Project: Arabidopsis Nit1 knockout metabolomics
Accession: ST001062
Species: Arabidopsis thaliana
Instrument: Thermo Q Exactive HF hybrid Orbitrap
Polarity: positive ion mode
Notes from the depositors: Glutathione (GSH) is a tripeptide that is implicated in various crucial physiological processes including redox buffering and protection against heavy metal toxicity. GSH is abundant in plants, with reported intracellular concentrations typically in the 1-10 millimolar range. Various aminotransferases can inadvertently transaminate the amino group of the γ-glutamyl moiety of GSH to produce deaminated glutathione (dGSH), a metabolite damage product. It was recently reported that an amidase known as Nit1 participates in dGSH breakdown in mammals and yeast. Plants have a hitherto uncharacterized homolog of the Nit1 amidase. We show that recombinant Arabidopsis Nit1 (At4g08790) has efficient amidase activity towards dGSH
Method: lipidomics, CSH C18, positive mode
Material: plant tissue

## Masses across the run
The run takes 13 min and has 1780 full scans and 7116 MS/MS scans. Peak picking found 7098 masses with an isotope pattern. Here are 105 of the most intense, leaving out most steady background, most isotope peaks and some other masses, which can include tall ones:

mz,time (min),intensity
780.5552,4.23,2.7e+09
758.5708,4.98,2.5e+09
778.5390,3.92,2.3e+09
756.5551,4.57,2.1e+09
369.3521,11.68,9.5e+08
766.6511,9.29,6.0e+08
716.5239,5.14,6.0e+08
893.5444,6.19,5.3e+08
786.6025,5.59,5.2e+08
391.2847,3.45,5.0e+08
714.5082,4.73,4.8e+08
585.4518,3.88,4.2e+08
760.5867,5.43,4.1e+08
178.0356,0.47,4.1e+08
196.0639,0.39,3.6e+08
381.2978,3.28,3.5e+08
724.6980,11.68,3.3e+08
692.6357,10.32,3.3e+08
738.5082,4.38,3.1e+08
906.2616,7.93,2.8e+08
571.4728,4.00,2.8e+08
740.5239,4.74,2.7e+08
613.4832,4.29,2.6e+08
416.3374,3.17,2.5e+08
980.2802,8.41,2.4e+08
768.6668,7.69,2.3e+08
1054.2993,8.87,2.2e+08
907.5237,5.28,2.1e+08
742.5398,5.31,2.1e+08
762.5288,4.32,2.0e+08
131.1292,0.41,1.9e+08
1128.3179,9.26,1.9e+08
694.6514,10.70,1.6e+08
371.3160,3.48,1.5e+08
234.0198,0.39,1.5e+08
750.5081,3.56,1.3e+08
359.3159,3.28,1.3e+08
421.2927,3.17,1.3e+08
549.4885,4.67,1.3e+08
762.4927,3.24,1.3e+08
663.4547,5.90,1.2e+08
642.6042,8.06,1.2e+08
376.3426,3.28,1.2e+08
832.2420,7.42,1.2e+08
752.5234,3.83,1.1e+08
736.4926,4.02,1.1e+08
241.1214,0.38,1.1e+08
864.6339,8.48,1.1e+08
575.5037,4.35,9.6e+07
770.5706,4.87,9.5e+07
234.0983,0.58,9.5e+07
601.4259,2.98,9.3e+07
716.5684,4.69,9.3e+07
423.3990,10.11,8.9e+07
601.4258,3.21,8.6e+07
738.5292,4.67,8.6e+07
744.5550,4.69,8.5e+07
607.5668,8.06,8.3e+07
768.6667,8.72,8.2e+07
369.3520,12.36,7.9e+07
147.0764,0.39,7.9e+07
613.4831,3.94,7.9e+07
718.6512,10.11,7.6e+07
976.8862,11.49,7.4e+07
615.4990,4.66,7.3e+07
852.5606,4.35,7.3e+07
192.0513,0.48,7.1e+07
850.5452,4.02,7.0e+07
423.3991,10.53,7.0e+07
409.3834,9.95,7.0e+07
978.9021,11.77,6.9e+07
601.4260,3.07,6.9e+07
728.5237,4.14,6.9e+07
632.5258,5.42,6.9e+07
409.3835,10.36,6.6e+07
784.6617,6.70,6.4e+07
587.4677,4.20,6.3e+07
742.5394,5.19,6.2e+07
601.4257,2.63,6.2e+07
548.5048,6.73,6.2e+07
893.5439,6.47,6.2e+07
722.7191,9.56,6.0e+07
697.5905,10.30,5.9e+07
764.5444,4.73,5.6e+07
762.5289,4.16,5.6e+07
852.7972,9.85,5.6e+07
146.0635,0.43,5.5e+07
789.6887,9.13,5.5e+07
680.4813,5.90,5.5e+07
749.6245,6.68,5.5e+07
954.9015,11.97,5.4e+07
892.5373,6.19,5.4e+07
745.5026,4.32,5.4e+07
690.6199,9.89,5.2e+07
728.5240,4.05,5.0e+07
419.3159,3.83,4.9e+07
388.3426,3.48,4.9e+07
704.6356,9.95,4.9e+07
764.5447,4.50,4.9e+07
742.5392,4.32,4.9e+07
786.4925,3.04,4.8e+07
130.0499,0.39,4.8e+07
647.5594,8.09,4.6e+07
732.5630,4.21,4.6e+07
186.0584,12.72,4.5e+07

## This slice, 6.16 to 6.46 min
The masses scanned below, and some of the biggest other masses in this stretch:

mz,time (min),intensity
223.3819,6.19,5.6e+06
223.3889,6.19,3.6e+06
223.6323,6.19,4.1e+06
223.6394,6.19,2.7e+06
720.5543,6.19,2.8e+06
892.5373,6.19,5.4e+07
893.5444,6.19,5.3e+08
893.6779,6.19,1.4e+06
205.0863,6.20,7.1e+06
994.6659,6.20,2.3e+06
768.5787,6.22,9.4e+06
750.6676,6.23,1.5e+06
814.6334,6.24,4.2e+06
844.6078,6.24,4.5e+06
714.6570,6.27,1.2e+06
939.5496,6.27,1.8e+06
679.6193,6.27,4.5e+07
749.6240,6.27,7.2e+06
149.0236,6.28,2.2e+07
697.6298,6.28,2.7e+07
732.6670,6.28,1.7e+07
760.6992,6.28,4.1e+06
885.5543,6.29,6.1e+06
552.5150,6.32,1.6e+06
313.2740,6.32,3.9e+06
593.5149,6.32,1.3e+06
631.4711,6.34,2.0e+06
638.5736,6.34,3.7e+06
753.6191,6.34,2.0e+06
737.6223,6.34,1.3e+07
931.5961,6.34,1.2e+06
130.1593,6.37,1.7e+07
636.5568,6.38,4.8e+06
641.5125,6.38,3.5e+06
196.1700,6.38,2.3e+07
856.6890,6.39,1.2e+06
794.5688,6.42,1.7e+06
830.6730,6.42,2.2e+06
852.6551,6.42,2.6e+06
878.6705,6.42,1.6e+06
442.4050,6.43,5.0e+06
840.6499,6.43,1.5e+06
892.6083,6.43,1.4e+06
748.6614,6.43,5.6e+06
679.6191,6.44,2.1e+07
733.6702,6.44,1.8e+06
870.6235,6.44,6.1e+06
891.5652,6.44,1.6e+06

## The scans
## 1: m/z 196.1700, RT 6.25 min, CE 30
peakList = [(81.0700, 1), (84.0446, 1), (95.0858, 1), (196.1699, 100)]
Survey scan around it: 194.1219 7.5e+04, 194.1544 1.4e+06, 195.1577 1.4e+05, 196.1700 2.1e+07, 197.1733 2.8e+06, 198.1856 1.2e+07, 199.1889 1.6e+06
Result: The ion is C12H22NO+.
Peak assignments:
- 81.0700: C6H9+
- 84.0446: C4H6NO+
- 95.0858: C7H11+
- 196.1699: C12H22NO+ precursor

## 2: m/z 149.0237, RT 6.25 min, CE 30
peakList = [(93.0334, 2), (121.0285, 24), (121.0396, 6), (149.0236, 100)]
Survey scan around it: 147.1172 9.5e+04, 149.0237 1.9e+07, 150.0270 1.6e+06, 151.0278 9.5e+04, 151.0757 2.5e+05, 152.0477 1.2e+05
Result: The ion is C8H5O3+.
Peak assignments:
- 93.0334: C6H5O+
- 121.0285: C7H5O2+
- 149.0236: C8H5O3+ precursor

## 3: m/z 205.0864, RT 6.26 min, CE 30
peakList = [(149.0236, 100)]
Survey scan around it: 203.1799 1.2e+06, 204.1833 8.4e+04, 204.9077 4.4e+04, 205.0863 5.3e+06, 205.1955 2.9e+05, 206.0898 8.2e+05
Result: The ion is C12H13O3+.
Peak assignments:
- 149.0236: C8H5O3+

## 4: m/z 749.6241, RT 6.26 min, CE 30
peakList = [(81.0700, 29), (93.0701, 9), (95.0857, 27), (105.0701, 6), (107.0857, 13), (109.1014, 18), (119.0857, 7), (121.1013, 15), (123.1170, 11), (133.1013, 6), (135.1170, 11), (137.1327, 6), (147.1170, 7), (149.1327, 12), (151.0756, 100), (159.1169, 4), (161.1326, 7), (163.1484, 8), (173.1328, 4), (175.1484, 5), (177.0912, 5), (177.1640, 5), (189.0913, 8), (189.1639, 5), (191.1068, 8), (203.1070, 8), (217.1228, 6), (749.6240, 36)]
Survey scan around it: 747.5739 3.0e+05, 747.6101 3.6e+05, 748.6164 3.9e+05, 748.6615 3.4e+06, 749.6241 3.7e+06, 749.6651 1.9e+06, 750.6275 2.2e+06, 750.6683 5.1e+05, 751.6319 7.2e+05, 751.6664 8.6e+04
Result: Tentative composition C53H81O2+. Class: Prenol lipids.
Peak assignments:
- 81.0700: C6H9+
- 93.0701: C7H9+
- 95.0857: C7H11+
- 105.0701: C8H9+
- 107.0857: C8H11+
- 109.1014: C8H13+
- 119.0857: C9H11+
- 123.1170: C9H15+
- 133.1013: C10H13+
- 135.1170: C10H15+
- 137.1327: C10H17+
- 147.1170: C11H15+
- 149.1327: C11H17+
- 151.0756: C9H11O2+
- 159.1169: C12H15+
- 161.1326: C12H17+
- 163.1484: C12H19+
- 173.1328: C13H17+
- 175.1484: C13H19+
- 177.0912: C11H13O2+
- 177.1640: C13H21+
- 189.0913: C12H13O2+
- 189.1639: C14H21+
- 191.1068: C12H15O2+
- 203.1070: C13H15O2+
- 217.1228: C14H17O2+
- 749.6240: C53H81O2+ precursor
Structure candidates for C53H80O2 [M+H]+, most likely first:
- Plastoquinone, CC(C)=CCCC(C)=CCCC(C)=CCCC(C)=CCCC(C)=CCCC(C)=CCCC(C)=CCCC(C)=CCCC(C)=CCC1=CC(=O)C(C)=C(C)C1=O: 23%
- CC(C)=CCCC(C)=CCCC(C)=CCCC(C)=CCCC(C)=CCCC=C(C)CCC(C)=CCCC(C)=CCCC(C)=CCC1=CC(=O)C(C)=C(C)C1=O: 4%
- not listed: 73%

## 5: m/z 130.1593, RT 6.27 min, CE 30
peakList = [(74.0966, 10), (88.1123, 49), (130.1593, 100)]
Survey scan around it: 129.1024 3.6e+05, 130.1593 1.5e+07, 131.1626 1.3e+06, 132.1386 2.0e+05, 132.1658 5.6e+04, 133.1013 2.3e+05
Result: The ion is C8H20N+.
Peak assignments:
- 74.0966: C4H12N+
- 88.1123: C5H14N+
- 130.1593: C8H20N+ precursor

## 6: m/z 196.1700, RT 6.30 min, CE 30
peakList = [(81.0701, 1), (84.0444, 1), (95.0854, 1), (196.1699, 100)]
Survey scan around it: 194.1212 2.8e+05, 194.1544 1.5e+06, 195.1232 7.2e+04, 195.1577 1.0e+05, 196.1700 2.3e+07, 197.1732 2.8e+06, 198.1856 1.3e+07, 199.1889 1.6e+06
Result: The ion is C12H22NO+.
Peak assignments:
- 81.0701: C6H9+
- 84.0444: C4H6NO+
- 95.0854: C7H11+
- 196.1699: C12H22NO+ precursor

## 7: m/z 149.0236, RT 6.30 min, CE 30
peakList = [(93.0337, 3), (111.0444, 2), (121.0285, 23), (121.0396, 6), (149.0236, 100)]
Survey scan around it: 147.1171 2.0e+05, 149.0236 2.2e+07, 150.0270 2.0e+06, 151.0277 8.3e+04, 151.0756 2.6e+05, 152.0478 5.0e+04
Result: The ion is C8H5O3+.
Peak assignments:
- 93.0337: C6H5O+
- 121.0285: C7H5O2+
- 149.0236: C8H5O3+ precursor

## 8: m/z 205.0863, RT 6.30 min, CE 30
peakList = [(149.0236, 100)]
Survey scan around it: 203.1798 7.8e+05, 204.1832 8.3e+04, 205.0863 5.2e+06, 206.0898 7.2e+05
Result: The ion is C12H13O3+.
Peak assignments:
- 149.0236: C8H5O3+

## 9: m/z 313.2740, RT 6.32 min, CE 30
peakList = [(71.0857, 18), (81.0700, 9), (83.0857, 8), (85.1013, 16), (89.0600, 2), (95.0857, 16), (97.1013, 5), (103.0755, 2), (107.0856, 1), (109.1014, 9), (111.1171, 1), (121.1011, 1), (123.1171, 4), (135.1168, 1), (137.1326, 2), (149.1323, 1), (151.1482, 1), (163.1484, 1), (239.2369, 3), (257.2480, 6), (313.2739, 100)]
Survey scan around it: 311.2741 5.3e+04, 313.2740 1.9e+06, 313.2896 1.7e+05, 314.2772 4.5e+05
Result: The ion is C19H37O3+. Class: Glycerolipids. Possibly formed in the source.
Peak assignments:
- 71.0857: C5H11+
- 81.0700: C6H9+
- 83.0857: C6H11+
- 85.1013: C6H13+
- 95.0857: C7H11+
- 97.1013: C7H13+
- 103.0755: C5H11O2+
- 107.0856: C8H11+
- 109.1014: C8H13+
- 111.1171: C8H15+
- 123.1171: C9H15+
- 135.1168: C10H15+
- 137.1326: C10H17+
- 149.1323: C11H17+
- 151.1482: C11H19+
- 163.1484: C12H19+
- 239.2369: C16H31O+
- 257.2480: C16H33O2+
- 313.2739: C19H37O3+ precursor

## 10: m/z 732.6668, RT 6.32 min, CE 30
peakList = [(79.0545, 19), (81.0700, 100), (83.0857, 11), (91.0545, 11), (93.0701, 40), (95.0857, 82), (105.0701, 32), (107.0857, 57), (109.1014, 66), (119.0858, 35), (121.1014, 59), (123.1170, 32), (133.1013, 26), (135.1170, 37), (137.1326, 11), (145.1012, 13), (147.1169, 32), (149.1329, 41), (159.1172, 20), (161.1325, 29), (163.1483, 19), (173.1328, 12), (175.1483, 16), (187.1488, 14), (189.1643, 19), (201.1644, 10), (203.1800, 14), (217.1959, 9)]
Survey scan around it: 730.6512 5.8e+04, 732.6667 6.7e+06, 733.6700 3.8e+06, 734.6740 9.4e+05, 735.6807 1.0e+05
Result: Ion C50H86NO2+, likely [M+NH4]+ of C50H82O2; structure open. Class: Prenol lipids.
Peak assignments:
- 79.0545: C6H7+
- 81.0700: C6H9+
- 83.0857: C6H11+
- 91.0545: C7H7+
- 93.0701: C7H9+
- 95.0857: C7H11+
- 105.0701: C8H9+
- 107.0857: C8H11+
- 109.1014: C8H13+
- 119.0858: C9H11+
- 123.1170: C9H15+
- 133.1013: C10H13+
- 135.1170: C10H15+
- 137.1326: C10H17+
- 145.1012: C11H13+
- 147.1169: C11H15+
- 149.1329: C11H17+
- 159.1172: C12H15+
- 161.1325: C12H17+
- 163.1483: C12H19+
- 173.1328: C13H17+
- 175.1483: C13H19+
- 187.1488: C14H19+
- 189.1643: C14H21+
- 201.1644: C15H21+
- 203.1800: C15H23+
- 217.1959: C16H25+

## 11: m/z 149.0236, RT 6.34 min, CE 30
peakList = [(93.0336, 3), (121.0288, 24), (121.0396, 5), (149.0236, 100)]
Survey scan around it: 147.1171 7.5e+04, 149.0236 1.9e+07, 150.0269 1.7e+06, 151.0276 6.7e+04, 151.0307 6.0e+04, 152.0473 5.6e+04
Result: The ion is C8H5O3+.
Peak assignments:
- 93.0336: C6H5O+
- 121.0288: C7H5O2+
- 149.0236: C8H5O3+ precursor

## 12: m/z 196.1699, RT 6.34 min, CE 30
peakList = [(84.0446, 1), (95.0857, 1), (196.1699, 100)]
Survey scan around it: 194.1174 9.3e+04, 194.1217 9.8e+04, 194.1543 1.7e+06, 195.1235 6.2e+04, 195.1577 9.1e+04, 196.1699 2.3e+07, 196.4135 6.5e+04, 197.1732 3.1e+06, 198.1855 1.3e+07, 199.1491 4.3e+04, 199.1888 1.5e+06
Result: The ion is C12H22NO+.
Peak assignments:
- 84.0446: C4H6NO+
- 95.0857: C7H11+
- 196.1699: C12H22NO+ precursor

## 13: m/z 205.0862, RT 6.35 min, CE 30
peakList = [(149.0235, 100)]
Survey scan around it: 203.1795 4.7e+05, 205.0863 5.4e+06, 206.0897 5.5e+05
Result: The ion is C12H13O3+.
Peak assignments:
- 149.0235: C8H5O3+

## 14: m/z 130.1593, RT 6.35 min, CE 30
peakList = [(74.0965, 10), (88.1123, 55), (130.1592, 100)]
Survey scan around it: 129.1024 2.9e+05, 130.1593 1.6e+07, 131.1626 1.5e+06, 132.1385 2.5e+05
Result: The ion is C8H20N+. Class: Organonitrogen compounds.
Peak assignments:
- 74.0965: C4H12N+
- 88.1123: C5H14N+
- 130.1592: C8H20N+ precursor

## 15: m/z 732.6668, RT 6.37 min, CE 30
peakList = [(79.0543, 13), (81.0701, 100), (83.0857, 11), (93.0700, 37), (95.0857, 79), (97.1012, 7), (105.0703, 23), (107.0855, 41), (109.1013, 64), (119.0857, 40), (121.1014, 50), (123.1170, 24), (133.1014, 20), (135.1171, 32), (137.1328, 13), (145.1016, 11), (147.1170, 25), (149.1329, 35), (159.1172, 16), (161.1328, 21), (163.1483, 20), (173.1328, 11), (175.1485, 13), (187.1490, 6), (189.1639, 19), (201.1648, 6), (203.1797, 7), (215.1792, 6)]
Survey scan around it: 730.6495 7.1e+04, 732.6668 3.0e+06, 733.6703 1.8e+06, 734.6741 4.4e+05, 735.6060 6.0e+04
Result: Ion C50H86NO2+, likely [M+NH4]+ of C50H82O2; structure open.
Peak assignments:
- 79.0543: C6H7+
- 81.0701: C6H9+
- 83.0857: C6H11+
- 93.0700: C7H9+
- 95.0857: C7H11+
- 97.1012: C7H13+
- 105.0703: C8H9+
- 107.0855: C8H11+
- 109.1013: C8H13+
- 119.0857: C9H11+
- 123.1170: C9H15+
- 133.1014: C10H13+
- 135.1171: C10H15+
- 137.1328: C10H17+
- 145.1016: C11H13+
- 147.1170: C11H15+
- 149.1329: C11H17+
- 159.1172: C12H15+
- 161.1328: C12H17+
- 163.1483: C12H19+
- 173.1328: C13H17+
- 175.1485: C13H19+
- 187.1490: C14H19+
- 189.1639: C14H21+
- 201.1648: C15H21+
- 203.1797: C15H23+
- 215.1792: C16H23+

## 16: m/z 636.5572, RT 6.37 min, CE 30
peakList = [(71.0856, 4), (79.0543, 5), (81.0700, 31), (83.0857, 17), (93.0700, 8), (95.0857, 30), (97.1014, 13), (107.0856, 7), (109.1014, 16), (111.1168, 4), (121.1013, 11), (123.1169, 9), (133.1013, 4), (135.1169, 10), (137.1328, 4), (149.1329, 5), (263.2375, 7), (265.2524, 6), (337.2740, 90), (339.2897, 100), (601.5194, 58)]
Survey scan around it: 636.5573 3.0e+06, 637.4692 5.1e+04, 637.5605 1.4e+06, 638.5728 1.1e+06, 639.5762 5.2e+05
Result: DG 18:1_18:2, C39H70O5, [M+NH4]+; diacylglycerol by its class-specific fragments. Double-bond positions are not determined.
Peak assignments:
- 71.0856: C5H11+
- 79.0543: C6H7+
- 81.0700: C6H9+
- 83.0857: C6H11+
- 93.0700: C7H9+
- 95.0857: C7H11+
- 97.1014: C7H13+
- 107.0856: C8H11+
- 109.1014: C8H13+
- 111.1168: C8H15+
- 123.1169: C9H15+
- 133.1013: C10H13+
- 135.1169: C10H15+
- 137.1328: C10H17+
- 149.1329: C11H17+
- 263.2375: C18H31O+
- 265.2524: C18H33O+
- 337.2740: C21H37O3+
- 339.2897: C21H39O3+
- 601.5194: C39H69O4+

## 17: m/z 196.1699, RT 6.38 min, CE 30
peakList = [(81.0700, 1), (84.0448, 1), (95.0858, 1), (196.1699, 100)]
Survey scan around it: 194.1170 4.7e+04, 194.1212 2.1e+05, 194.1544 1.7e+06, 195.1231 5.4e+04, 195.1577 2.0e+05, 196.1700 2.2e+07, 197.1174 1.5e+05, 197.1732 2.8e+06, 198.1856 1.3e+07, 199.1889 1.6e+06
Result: The ion is C12H22NO+.
Peak assignments:
- 81.0700: C6H9+
- 84.0448: C4H6NO+
- 95.0858: C7H11+
- 196.1699: C12H22NO+ precursor

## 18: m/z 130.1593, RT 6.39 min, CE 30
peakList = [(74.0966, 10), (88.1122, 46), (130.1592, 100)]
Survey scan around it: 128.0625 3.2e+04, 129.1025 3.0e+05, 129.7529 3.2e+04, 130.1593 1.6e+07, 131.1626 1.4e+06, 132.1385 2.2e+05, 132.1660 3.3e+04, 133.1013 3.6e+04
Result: The ion is C8H20N+.
Peak assignments:
- 74.0966: C4H12N+
- 88.1122: C5H14N+
- 130.1592: C8H20N+ precursor

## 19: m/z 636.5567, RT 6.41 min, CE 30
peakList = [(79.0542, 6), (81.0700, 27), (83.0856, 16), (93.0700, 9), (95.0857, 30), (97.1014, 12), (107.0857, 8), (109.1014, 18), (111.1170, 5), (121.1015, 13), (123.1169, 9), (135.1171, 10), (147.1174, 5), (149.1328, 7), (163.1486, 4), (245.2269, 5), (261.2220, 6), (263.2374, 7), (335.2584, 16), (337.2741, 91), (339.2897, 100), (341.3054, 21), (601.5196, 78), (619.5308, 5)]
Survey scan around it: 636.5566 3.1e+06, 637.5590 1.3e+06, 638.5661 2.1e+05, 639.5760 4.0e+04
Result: [M+NH4]+ of DG 18:1_18:2, C39H70O5 (rule-based lipid annotation). Chain lengths come from the fragments; sn-positions and double-bond positions are open.
Peak assignments:
- 79.0542: C6H7+
- 81.0700: C6H9+
- 83.0856: C6H11+
- 93.0700: C7H9+
- 95.0857: C7H11+
- 97.1014: C7H13+
- 107.0857: C8H11+
- 109.1014: C8H13+
- 111.1170: C8H15+
- 123.1169: C9H15+
- 135.1171: C10H15+
- 147.1174: C11H15+
- 149.1328: C11H17+
- 163.1486: C12H19+
- 245.2269: C18H29+
- 261.2220: C18H29O+
- 263.2374: C18H31O+
- 335.2584: C21H35O3+
- 337.2741: C21H37O3+
- 339.2897: C21H39O3+
- 341.3054: C21H41O3+
- 601.5196: C39H69O4+
- 619.5308: C39H71O5+

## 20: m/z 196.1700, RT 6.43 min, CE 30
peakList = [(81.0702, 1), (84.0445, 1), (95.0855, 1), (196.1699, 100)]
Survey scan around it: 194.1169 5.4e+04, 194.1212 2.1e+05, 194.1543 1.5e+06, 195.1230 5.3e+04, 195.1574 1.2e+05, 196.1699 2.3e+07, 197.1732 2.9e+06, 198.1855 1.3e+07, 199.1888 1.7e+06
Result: The ion is C12H22NO+.
Peak assignments:
- 81.0702: C6H9+
- 84.0445: C4H6NO+
- 95.0855: C7H11+
- 196.1699: C12H22NO+ precursor

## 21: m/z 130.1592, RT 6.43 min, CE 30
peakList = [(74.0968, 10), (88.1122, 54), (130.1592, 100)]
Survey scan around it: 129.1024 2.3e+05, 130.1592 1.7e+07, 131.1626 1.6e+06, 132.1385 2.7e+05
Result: The ion is C8H20N+. Class: Organonitrogen compounds.
Peak assignments:
- 74.0968: C4H12N+
- 88.1122: C5H14N+
- 130.1592: C8H20N+ precursor

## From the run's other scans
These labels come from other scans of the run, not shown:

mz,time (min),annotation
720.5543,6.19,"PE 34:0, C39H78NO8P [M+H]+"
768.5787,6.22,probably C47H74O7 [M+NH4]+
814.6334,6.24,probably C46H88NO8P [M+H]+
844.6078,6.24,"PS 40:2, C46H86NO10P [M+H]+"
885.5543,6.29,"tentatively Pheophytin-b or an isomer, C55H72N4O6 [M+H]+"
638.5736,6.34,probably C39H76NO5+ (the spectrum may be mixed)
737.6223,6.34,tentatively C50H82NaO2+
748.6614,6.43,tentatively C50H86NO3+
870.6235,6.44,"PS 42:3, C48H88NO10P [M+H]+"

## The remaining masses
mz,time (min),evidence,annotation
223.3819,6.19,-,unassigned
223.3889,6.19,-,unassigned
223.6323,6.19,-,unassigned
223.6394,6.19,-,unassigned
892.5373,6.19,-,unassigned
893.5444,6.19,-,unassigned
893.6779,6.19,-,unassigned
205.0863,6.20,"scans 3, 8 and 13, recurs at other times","C12H13O3+ (perhaps background, or a peak's tail)"
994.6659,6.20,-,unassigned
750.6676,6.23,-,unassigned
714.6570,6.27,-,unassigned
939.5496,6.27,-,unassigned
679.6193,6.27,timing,probably [M+H-2H2O]+ of the molecule that gives 732.6670 (C50H82O2)
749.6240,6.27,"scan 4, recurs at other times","tentatively C53H81O2+ (perhaps background, or a peak's tail)"
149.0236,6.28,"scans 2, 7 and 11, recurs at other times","C8H5O3+ (perhaps background, or a peak's tail)"
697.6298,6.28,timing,probably [M+H-H2O]+ of the molecule that gives 732.6670 (C50H82O2)
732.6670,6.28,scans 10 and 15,probably C50H82O2 [M+NH4]+
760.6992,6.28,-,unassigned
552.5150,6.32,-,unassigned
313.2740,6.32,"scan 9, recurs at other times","C19H37O3+ (perhaps background, or a peak's tail)"
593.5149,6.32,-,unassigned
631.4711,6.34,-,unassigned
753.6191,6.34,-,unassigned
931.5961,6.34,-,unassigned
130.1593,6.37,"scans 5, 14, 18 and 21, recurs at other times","C8H20N+ (perhaps background, or a peak's tail)"
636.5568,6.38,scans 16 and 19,"DG 18:1_18:2, C39H70O5 [M+NH4]+"
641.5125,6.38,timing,probably [M+Na]+ of the molecule that gives 636.5568 (DG 18:1_18:2)
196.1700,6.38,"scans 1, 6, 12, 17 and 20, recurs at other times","C12H22NO+ (perhaps background, or a peak's tail)"
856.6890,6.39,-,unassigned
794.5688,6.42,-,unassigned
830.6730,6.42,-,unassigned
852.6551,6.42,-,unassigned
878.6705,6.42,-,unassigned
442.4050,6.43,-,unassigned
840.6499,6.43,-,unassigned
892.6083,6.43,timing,probably [M+Na]+ of the molecule that gives 870.6235 (PS 42:3)
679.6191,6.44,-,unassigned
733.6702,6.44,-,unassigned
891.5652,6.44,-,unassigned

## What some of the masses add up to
- At 6.28 min, 3 masses probably come from one molecule, C50H82O2: 732.6670 [M+NH4]+, 697.6298 [M+H-H2O]+ and 679.6193 [M+H-2H2O]+.
- At 6.38 min, 2 masses probably come from one molecule, DG 18:1_18:2 (C39H70O5): 636.5568 [M+NH4]+ and 641.5125 [M+Na]+.
- At 6.44 min, 2 masses probably come from one molecule, PS 42:3 (C48H88NO10P): 870.6235 [M+H]+ and 892.6083 [M+Na]+.